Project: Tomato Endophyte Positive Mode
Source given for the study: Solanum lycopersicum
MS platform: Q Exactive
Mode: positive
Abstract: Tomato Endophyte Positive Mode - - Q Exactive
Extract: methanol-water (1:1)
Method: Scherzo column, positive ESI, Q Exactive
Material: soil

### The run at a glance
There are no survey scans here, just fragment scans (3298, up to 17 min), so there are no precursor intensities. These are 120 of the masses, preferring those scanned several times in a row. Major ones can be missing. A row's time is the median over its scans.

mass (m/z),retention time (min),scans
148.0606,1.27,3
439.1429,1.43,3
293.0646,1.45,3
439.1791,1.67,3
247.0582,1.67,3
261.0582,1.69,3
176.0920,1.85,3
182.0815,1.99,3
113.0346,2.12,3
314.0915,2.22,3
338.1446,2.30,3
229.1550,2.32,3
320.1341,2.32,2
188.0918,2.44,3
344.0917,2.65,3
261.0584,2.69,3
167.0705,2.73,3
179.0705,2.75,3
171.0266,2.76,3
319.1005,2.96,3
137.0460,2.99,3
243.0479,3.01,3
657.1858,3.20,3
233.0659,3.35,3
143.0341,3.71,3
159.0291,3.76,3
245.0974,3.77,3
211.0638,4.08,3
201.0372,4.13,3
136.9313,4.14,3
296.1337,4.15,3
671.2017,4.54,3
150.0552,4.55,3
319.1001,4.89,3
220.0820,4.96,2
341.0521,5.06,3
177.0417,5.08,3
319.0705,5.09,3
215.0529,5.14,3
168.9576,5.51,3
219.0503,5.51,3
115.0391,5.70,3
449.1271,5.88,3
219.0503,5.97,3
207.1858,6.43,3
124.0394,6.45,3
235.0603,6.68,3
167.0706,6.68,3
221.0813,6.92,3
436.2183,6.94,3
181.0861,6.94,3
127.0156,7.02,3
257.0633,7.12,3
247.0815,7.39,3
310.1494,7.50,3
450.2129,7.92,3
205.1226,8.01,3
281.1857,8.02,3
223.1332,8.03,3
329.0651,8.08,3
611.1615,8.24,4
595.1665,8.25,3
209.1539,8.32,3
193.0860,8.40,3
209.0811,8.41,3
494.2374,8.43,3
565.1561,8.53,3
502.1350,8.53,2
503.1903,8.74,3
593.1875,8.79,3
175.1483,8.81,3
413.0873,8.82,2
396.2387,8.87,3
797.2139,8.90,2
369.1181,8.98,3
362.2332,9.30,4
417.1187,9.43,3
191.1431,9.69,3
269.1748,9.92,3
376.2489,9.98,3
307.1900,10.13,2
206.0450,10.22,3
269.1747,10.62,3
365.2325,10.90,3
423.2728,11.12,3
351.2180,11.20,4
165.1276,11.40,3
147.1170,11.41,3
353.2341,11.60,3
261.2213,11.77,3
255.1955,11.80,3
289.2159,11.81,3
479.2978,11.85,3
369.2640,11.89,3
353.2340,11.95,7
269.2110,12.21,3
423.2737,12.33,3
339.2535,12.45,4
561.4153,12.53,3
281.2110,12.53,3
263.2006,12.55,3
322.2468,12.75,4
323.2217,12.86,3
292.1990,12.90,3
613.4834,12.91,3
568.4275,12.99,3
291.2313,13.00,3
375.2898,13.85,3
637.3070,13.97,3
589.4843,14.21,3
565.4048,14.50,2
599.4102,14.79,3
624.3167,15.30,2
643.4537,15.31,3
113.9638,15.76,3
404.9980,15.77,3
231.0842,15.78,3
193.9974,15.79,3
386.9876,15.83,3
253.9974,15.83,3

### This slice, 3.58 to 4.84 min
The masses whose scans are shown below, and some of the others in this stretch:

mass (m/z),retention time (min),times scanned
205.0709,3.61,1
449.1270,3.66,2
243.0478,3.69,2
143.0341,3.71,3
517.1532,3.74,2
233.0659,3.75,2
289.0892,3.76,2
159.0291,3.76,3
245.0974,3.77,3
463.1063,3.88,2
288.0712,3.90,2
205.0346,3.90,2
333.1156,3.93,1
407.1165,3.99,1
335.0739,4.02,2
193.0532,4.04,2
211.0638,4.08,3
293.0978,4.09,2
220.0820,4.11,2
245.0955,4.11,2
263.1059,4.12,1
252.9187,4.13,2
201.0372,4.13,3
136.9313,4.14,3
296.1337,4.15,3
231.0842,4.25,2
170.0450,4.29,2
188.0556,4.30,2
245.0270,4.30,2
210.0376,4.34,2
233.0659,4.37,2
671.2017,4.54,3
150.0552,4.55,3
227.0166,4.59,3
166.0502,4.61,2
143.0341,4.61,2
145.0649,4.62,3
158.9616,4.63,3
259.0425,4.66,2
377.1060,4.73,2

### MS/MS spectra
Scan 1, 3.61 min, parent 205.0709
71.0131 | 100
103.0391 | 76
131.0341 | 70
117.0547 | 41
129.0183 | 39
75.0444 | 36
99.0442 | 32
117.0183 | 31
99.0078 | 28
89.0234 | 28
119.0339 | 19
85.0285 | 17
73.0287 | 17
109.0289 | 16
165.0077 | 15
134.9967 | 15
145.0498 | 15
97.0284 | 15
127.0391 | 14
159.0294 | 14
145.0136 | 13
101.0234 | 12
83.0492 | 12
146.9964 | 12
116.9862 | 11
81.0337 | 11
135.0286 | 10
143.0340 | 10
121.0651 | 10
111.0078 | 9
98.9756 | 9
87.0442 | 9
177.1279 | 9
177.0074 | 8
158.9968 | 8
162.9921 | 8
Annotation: Composition C8H13O6+; not identified further. Estimated probability 1.00.
Assigned peaks:
  71.0131 C3H3O2+ loss of C5H10O4
  73.0287 C3H5O2+ loss of C5H8O4
  75.0444 C3H7O2+ loss of C5H6O4
  81.0337 C5H5O+ loss of C3H8O5
  83.0492 C5H7O+ loss of C3H6O5
  85.0285 C4H5O2+ loss of C4H8O4
  87.0442 C4H7O2+ loss of C4H6O4
  89.0234 C3H5O3+ loss of C5H8O3
  97.0284 C5H5O2+ loss of C3H8O4
  99.0078 C4H3O3+ loss of C4H10O3
  99.0442 C5H7O2+ loss of C3H6O4
  101.0234 C4H5O3+ loss of C4H8O3
  103.0391 C4H7O3+ loss of C4H6O3
  109.0289 C6H5O2+
  111.0078 C5H3O3+
  117.0183 C4H5O4+ loss of C4H8O2
  117.0547 C5H9O3+ loss of C3H4O3
  119.0339 C4H7O4+ loss of C4H6O2
  127.0391 C6H7O3+ loss of C2H6O3
  129.0183 C5H5O4+ loss of C3H8O2
  131.0341 C5H7O4+ loss of C3H6O2
  135.0286 C4H7O5+ loss of C4H6O
  143.0340 C6H7O4+ loss of C2H6O2
  145.0136 C5H5O5+ loss of C3H8O
  145.0498 C6H9O4+ loss of C2H4O2
  159.0294 C6H7O5+ loss of C2H6O

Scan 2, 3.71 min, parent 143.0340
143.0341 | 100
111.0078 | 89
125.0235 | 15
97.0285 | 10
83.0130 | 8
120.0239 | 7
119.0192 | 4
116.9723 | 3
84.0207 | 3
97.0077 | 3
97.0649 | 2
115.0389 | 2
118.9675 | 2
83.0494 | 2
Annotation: Composition C6H7O4+; not identified further. Estimated probability 1.00.
Assigned peaks:
  83.0130 C4H3O2+ loss of C2H4O2
  97.0285 C5H5O2+ loss of CH2O2
  111.0078 C5H3O3+ loss of CH4O
  125.0235 C6H5O3+ loss of H2O
  143.0341 C6H7O4+ (precursor)

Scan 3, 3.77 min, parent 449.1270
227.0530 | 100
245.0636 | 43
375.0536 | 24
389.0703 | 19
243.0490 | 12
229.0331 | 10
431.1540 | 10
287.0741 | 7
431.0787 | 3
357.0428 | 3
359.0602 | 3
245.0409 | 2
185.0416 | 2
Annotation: Ion C16H26NaO13+, likely [M+Na]+ of C16H26O13; structure open. Estimated probability 0.91.
Assigned peaks:
  227.0530 C8H12NaO6+
  229.0331 C7H10NaO7+
  243.0490 C8H12NaO7+
  245.0636 C8H14NaO7+
  287.0741 C10H16NaO8+ loss of C6H10O5
  375.0536 C12H16NaO12+ loss of C4H10O
  389.0703 C13H18NaO12+ loss of C3H8O
Chance of each structure for C16H26O13 [M+Na]+:
  CC(=O)OCC1OC(OC2(CO)OC(CO)C(O)C2OC(C)=O)C(O)C(O)C1O (0.15)
  CC(=O)OCC1OC(OC2(CO)OC(CO)C(OC(C)=O)C2O)C(O)C(O)C1O (0.10)
  6',6''-diacetyl-beta-sophorose, CC(=O)OCC1OC(OC2C(O)OC(COC(C)=O)C(O)C2O)C(O)C(O)C1O (0.04)
  CC(=O)OCC1OC(CO)(OC2OC(CO)C(O)C(OC(C)=O)C2O)C(O)C1O (0.04)
  none of these (0.67)

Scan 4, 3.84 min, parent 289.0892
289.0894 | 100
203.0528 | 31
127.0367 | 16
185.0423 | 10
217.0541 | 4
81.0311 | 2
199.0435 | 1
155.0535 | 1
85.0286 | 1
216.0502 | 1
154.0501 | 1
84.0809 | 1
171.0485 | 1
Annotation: Ion C10H18NaO8+, likely [M+Na]+ of C10H18O8; structure open. Estimated probability 0.98. Class: Organooxygen compounds.
Assigned peaks:
  81.0311 C3H6NaO+
  127.0367 C4H8NaO3+ loss of C6H10O5
  185.0423 C6H10NaO5+ loss of C4H8O3
  203.0528 C6H12NaO6+ loss of C4H6O2
  289.0894 C10H18NaO8+ (precursor)
Chance of each structure for C10H18O8 [M+Na]+:
  CC(C)(OC1OC(CO)C(O)C(O)C1O)C(=O)O (0.46)
  CC(C)(O)C(=O)OC1OC(CO)C(O)C(O)C1O (in silico) (0.04)
  none of these (0.50)

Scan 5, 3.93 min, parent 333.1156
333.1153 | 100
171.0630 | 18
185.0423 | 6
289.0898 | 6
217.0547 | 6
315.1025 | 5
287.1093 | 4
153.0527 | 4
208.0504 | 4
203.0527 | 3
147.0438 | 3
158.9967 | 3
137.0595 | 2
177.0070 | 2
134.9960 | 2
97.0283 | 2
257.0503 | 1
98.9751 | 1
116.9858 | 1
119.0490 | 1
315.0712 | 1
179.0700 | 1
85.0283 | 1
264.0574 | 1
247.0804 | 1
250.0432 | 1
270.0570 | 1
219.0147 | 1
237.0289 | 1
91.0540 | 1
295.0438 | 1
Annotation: Ion C12H22NaO9+, likely [M+Na]+ of C12H22O9; structure open. Estimated probability 0.98.
Assigned peaks:
  85.0283 C4H5O2+
  97.0283 C5H5O2+
  119.0490 C8H7O+
  137.0595 C8H9O2+
  147.0438 C9H7O2+
  153.0527 C6H10NaO3+ loss of C6H12O6
  171.0630 C6H12NaO4+ loss of C6H10O5
  179.0700 C10H11O3+
  185.0423 C6H10NaO5+ loss of C6H12O4
  203.0527 C6H12NaO6+ loss of C6H10O3
  217.0547 C5H13O9+ loss of C7H9Na
  287.1093 C11H20NaO7+ loss of CH2O2
  289.0898 C10H18NaO8+ loss of C2H4O
  333.1153 C12H22NaO9+ (precursor)

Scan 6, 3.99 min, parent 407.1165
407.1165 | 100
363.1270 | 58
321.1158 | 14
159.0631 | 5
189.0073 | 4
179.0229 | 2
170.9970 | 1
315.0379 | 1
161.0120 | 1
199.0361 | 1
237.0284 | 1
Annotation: Ion C14H24NaO12+, likely [M+Na]+ of C14H24O12; structure open. Estimated probability 0.97.
Assigned peaks:
  159.0631 C5H12NaO4+
  321.1158 C11H22NaO9+ loss of C3H2O3
  363.1270 C13H24NaO10+ loss of CO2
  407.1165 C14H24NaO12+ (precursor)

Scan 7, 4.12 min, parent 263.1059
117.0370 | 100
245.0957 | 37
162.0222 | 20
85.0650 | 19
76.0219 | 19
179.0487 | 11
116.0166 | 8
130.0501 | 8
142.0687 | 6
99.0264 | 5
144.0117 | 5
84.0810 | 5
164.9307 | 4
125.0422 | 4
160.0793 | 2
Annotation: Ion C10H19N2O4S+, likely [M+H]+ of C10H18N2O4S; structure open. Estimated probability 0.96. Class: Carboxylic acids and derivatives.
Assigned peaks:
  76.0219 C2H6NS+ loss of C8H13NO4
  84.0810 C5H10N+ loss of C5H9NO4S
  85.0650 C5H9O+ loss of C5H10N2O3S
  99.0264 C5H7S+ loss of C5H12N2O4
  116.0166 C4H6NOS+ loss of C6H13NO3
  117.0370 C5H9OS+ loss of C5H10N2O3
  130.0501 C5H8NO3+ loss of C5H11NOS
  142.0687 C7H12NS+ loss of C3H7NO4
  144.0117 C5H6NO2S+ loss of C5H13NO2
  162.0222 C5H8NO3S+ loss of C5H11NO
  179.0487 C5H11N2O3S+ loss of C5H8O
  245.0957 C10H17N2O3S+ loss of H2O

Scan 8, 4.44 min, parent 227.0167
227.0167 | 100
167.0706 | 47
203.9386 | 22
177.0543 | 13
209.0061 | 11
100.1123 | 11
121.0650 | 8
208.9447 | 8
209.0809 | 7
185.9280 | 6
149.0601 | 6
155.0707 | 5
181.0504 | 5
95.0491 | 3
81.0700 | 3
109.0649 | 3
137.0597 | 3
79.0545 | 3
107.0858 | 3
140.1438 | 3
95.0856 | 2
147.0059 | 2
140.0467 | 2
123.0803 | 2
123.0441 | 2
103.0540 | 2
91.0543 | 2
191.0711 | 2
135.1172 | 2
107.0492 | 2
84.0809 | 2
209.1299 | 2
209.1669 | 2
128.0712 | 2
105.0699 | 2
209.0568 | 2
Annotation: Tentative composition C7H8NaO7+. This ion alone may not settle the call.

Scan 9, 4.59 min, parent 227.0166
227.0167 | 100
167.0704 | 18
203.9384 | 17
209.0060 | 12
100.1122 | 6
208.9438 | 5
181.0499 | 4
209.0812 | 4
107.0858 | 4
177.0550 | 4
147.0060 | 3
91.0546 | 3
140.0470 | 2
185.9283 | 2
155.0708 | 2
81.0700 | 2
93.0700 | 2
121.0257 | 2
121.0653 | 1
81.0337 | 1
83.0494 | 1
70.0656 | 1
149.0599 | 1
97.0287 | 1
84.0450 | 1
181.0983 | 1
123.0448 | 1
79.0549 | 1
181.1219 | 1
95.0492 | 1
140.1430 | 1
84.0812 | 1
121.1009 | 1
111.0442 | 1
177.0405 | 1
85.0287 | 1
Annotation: Mass differences fit H2O to 209.0060. Low-mass fragments fit 97.0287 C5H5O2+, 85.0287 C4H5O2+. No formula scored well. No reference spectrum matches.

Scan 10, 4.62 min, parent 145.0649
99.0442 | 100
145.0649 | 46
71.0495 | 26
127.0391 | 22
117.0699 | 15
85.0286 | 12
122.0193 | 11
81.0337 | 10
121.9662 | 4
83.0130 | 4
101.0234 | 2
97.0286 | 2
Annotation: Composition C10H9O+; not identified further. This scan alone may not settle the call. Much of the strong signal is not assigned to this ion.

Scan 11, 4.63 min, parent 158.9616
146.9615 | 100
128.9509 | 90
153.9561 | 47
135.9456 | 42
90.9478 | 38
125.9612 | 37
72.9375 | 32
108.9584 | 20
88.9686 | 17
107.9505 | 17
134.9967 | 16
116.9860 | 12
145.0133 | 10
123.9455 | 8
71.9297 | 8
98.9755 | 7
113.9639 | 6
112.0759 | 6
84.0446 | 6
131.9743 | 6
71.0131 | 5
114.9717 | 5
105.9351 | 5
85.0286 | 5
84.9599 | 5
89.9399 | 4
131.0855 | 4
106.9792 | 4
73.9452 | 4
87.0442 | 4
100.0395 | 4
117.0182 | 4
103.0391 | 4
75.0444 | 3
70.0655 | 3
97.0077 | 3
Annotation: Reads as salt cluster ion. Estimated probability 0.80.

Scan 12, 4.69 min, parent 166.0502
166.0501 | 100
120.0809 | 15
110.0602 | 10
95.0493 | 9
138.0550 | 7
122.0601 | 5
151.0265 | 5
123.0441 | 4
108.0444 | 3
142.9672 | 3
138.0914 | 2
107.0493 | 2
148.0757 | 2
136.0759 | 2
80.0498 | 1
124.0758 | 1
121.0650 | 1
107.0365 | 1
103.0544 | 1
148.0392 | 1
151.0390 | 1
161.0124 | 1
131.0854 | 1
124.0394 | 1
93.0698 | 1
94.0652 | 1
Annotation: Ion C8H8NO3+, likely [M+H]+ of C8H7NO3; structure open. Estimated probability 0.87.
Assigned peaks:
  80.0498 C5H6N+ loss of C3H2O3
  95.0493 C6H7O+ loss of C2HNO2
  107.0493 C7H7O+ loss of CHNO2
  108.0444 C6H6NO+ loss of C2H2O2
  110.0602 C6H8NO+ loss of C2O2
  122.0601 C7H8NO+ loss of CO2
  123.0441 C7H7O2+ loss of HNCO
  138.0550 C7H8NO2+ loss of CO
  148.0392 C8H6NO2+ loss of H2O
  151.0265 C7H5NO3+•
  166.0501 C8H8NO3+ (precursor)
Chance of each structure for C8H7NO3 [M+H]+:
  Coixol, COc1ccc2nc(O)oc2c1 (0.45)
  5-methoxy-3H-1,3-benzoxazol-2-one, COc1ccc2oc(=O)[nH]c2c1 (0.11)
  none of these (0.44)

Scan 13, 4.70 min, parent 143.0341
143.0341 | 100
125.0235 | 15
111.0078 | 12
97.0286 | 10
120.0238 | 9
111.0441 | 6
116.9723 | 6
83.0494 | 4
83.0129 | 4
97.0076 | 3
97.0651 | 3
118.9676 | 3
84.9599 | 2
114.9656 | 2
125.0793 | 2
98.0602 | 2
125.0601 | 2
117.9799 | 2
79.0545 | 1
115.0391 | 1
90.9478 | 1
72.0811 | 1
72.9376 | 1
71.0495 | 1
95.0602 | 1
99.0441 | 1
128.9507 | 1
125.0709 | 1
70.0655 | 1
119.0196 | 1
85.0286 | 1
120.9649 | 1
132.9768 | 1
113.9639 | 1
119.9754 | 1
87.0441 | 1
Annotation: Ion C6H7O4+, likely [M+H]+ of C6H6O4; structure open. Estimated probability 0.82.
Assigned peaks:
  71.0495 C4H7O+ loss of C2O3
  83.0129 C4H3O2+ loss of C2H4O2
  97.0286 C5H5O2+ loss of CH2O2
  99.0441 C5H7O2+ loss of CO2
  111.0078 C5H3O3+ loss of CH4O
  115.0391 C5H7O3+ loss of CO
  125.0235 C6H5O3+ loss of H2O
  143.0341 C6H7O4+ (precursor)

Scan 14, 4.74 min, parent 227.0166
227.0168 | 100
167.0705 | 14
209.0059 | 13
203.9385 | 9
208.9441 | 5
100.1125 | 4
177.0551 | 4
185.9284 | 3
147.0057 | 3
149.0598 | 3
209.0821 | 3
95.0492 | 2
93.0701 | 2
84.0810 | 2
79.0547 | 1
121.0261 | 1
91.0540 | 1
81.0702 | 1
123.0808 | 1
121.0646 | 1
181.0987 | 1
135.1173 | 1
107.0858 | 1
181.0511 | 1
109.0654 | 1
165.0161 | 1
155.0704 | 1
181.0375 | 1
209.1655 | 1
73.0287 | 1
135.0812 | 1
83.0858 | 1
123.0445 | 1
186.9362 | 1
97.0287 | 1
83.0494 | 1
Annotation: Mass differences fit H2O to 209.0059. Low-mass fragments fit 97.0287 C5H5O2+, 73.0287 C3H5O2+. No formula scored well. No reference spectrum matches.

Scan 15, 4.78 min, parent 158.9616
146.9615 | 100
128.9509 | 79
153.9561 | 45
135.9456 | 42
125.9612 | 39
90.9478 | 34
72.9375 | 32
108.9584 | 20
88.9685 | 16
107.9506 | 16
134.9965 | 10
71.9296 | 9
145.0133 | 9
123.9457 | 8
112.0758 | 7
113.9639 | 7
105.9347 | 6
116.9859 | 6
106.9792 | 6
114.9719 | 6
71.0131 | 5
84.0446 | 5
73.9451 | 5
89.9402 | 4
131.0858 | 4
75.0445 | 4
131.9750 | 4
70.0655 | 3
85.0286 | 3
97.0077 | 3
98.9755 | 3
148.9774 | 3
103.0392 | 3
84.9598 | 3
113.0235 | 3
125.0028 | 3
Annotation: Reads as salt cluster ion. Estimated probability 0.80.

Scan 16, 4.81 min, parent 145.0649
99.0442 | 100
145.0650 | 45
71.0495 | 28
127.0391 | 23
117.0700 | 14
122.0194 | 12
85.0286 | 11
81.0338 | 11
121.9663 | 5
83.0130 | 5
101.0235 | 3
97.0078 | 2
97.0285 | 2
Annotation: Composition C10H9O+; not identified further. This scan alone may not settle the call. Much of the strong signal is not assigned to this ion.

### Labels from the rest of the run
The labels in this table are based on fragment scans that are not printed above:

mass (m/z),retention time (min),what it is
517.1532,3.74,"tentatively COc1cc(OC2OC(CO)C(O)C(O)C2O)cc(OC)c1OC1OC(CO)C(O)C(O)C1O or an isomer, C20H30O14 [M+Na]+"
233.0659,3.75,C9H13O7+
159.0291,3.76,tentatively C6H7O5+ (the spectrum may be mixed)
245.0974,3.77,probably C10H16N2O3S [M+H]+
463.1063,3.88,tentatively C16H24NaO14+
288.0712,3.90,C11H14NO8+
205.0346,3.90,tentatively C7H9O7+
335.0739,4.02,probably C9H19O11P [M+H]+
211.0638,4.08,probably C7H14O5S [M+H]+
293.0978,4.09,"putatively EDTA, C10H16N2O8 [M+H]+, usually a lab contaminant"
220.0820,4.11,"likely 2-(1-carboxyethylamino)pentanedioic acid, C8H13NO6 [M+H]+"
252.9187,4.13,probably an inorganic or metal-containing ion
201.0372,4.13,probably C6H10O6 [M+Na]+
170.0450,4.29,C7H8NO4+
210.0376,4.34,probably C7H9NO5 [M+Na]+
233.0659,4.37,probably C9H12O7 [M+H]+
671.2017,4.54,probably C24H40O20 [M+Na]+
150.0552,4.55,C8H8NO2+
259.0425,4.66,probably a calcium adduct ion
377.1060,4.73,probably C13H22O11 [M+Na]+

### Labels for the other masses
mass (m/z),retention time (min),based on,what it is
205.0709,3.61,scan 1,C8H13O6+
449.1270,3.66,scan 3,probably C16H26O13 [M+Na]+
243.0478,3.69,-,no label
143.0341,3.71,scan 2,C6H7O4+
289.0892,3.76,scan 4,probably C10H18O8 [M+Na]+
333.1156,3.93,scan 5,probably C12H22O9 [M+Na]+
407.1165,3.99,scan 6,probably C14H24O12 [M+Na]+
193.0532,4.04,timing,probably [M+H-H2O]+ of the molecule that gives 211.0638 (C7H14O5S)
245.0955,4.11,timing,probably [M+H-H2O]+ of the molecule that gives 263.1059 (C10H18N2O4S)
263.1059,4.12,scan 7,probably C10H18N2O4S [M+H]+
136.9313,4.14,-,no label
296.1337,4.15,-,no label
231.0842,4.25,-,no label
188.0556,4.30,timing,probably [M+H]+ of the molecule that gives 210.0376 (C7H9NO5)
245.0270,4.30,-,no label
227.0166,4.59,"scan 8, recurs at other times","tentatively C7H8NaO7+ (perhaps background, or a peak's tail)"
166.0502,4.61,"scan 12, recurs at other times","probably C8H7NO3 [M+H]+ (perhaps background, or a peak's tail)"
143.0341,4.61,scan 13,probably C6H6O4 [M+H]+
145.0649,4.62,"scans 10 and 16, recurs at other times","probably C10H9O+ (the spectrum may be mixed) (perhaps background, or a peak's tail)"
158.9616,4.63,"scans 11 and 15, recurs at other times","probably a salt cluster ion (perhaps background, or a peak's tail)"

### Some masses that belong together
- At 4.08 min, 2 masses probably come from one molecule, C7H14O5S: 211.0638 [M+H]+ and 193.0532 [M+H-H2O]+.
- At 4.12 min, 2 masses probably come from one molecule, C10H18N2O4S: 263.1059 [M+H]+ and 245.0955 [M+H-H2O]+.
- At 4.34 min, 2 masses probably come from one molecule, C7H9NO5: 210.0376 [M+Na]+ and 188.0556 [M+H]+.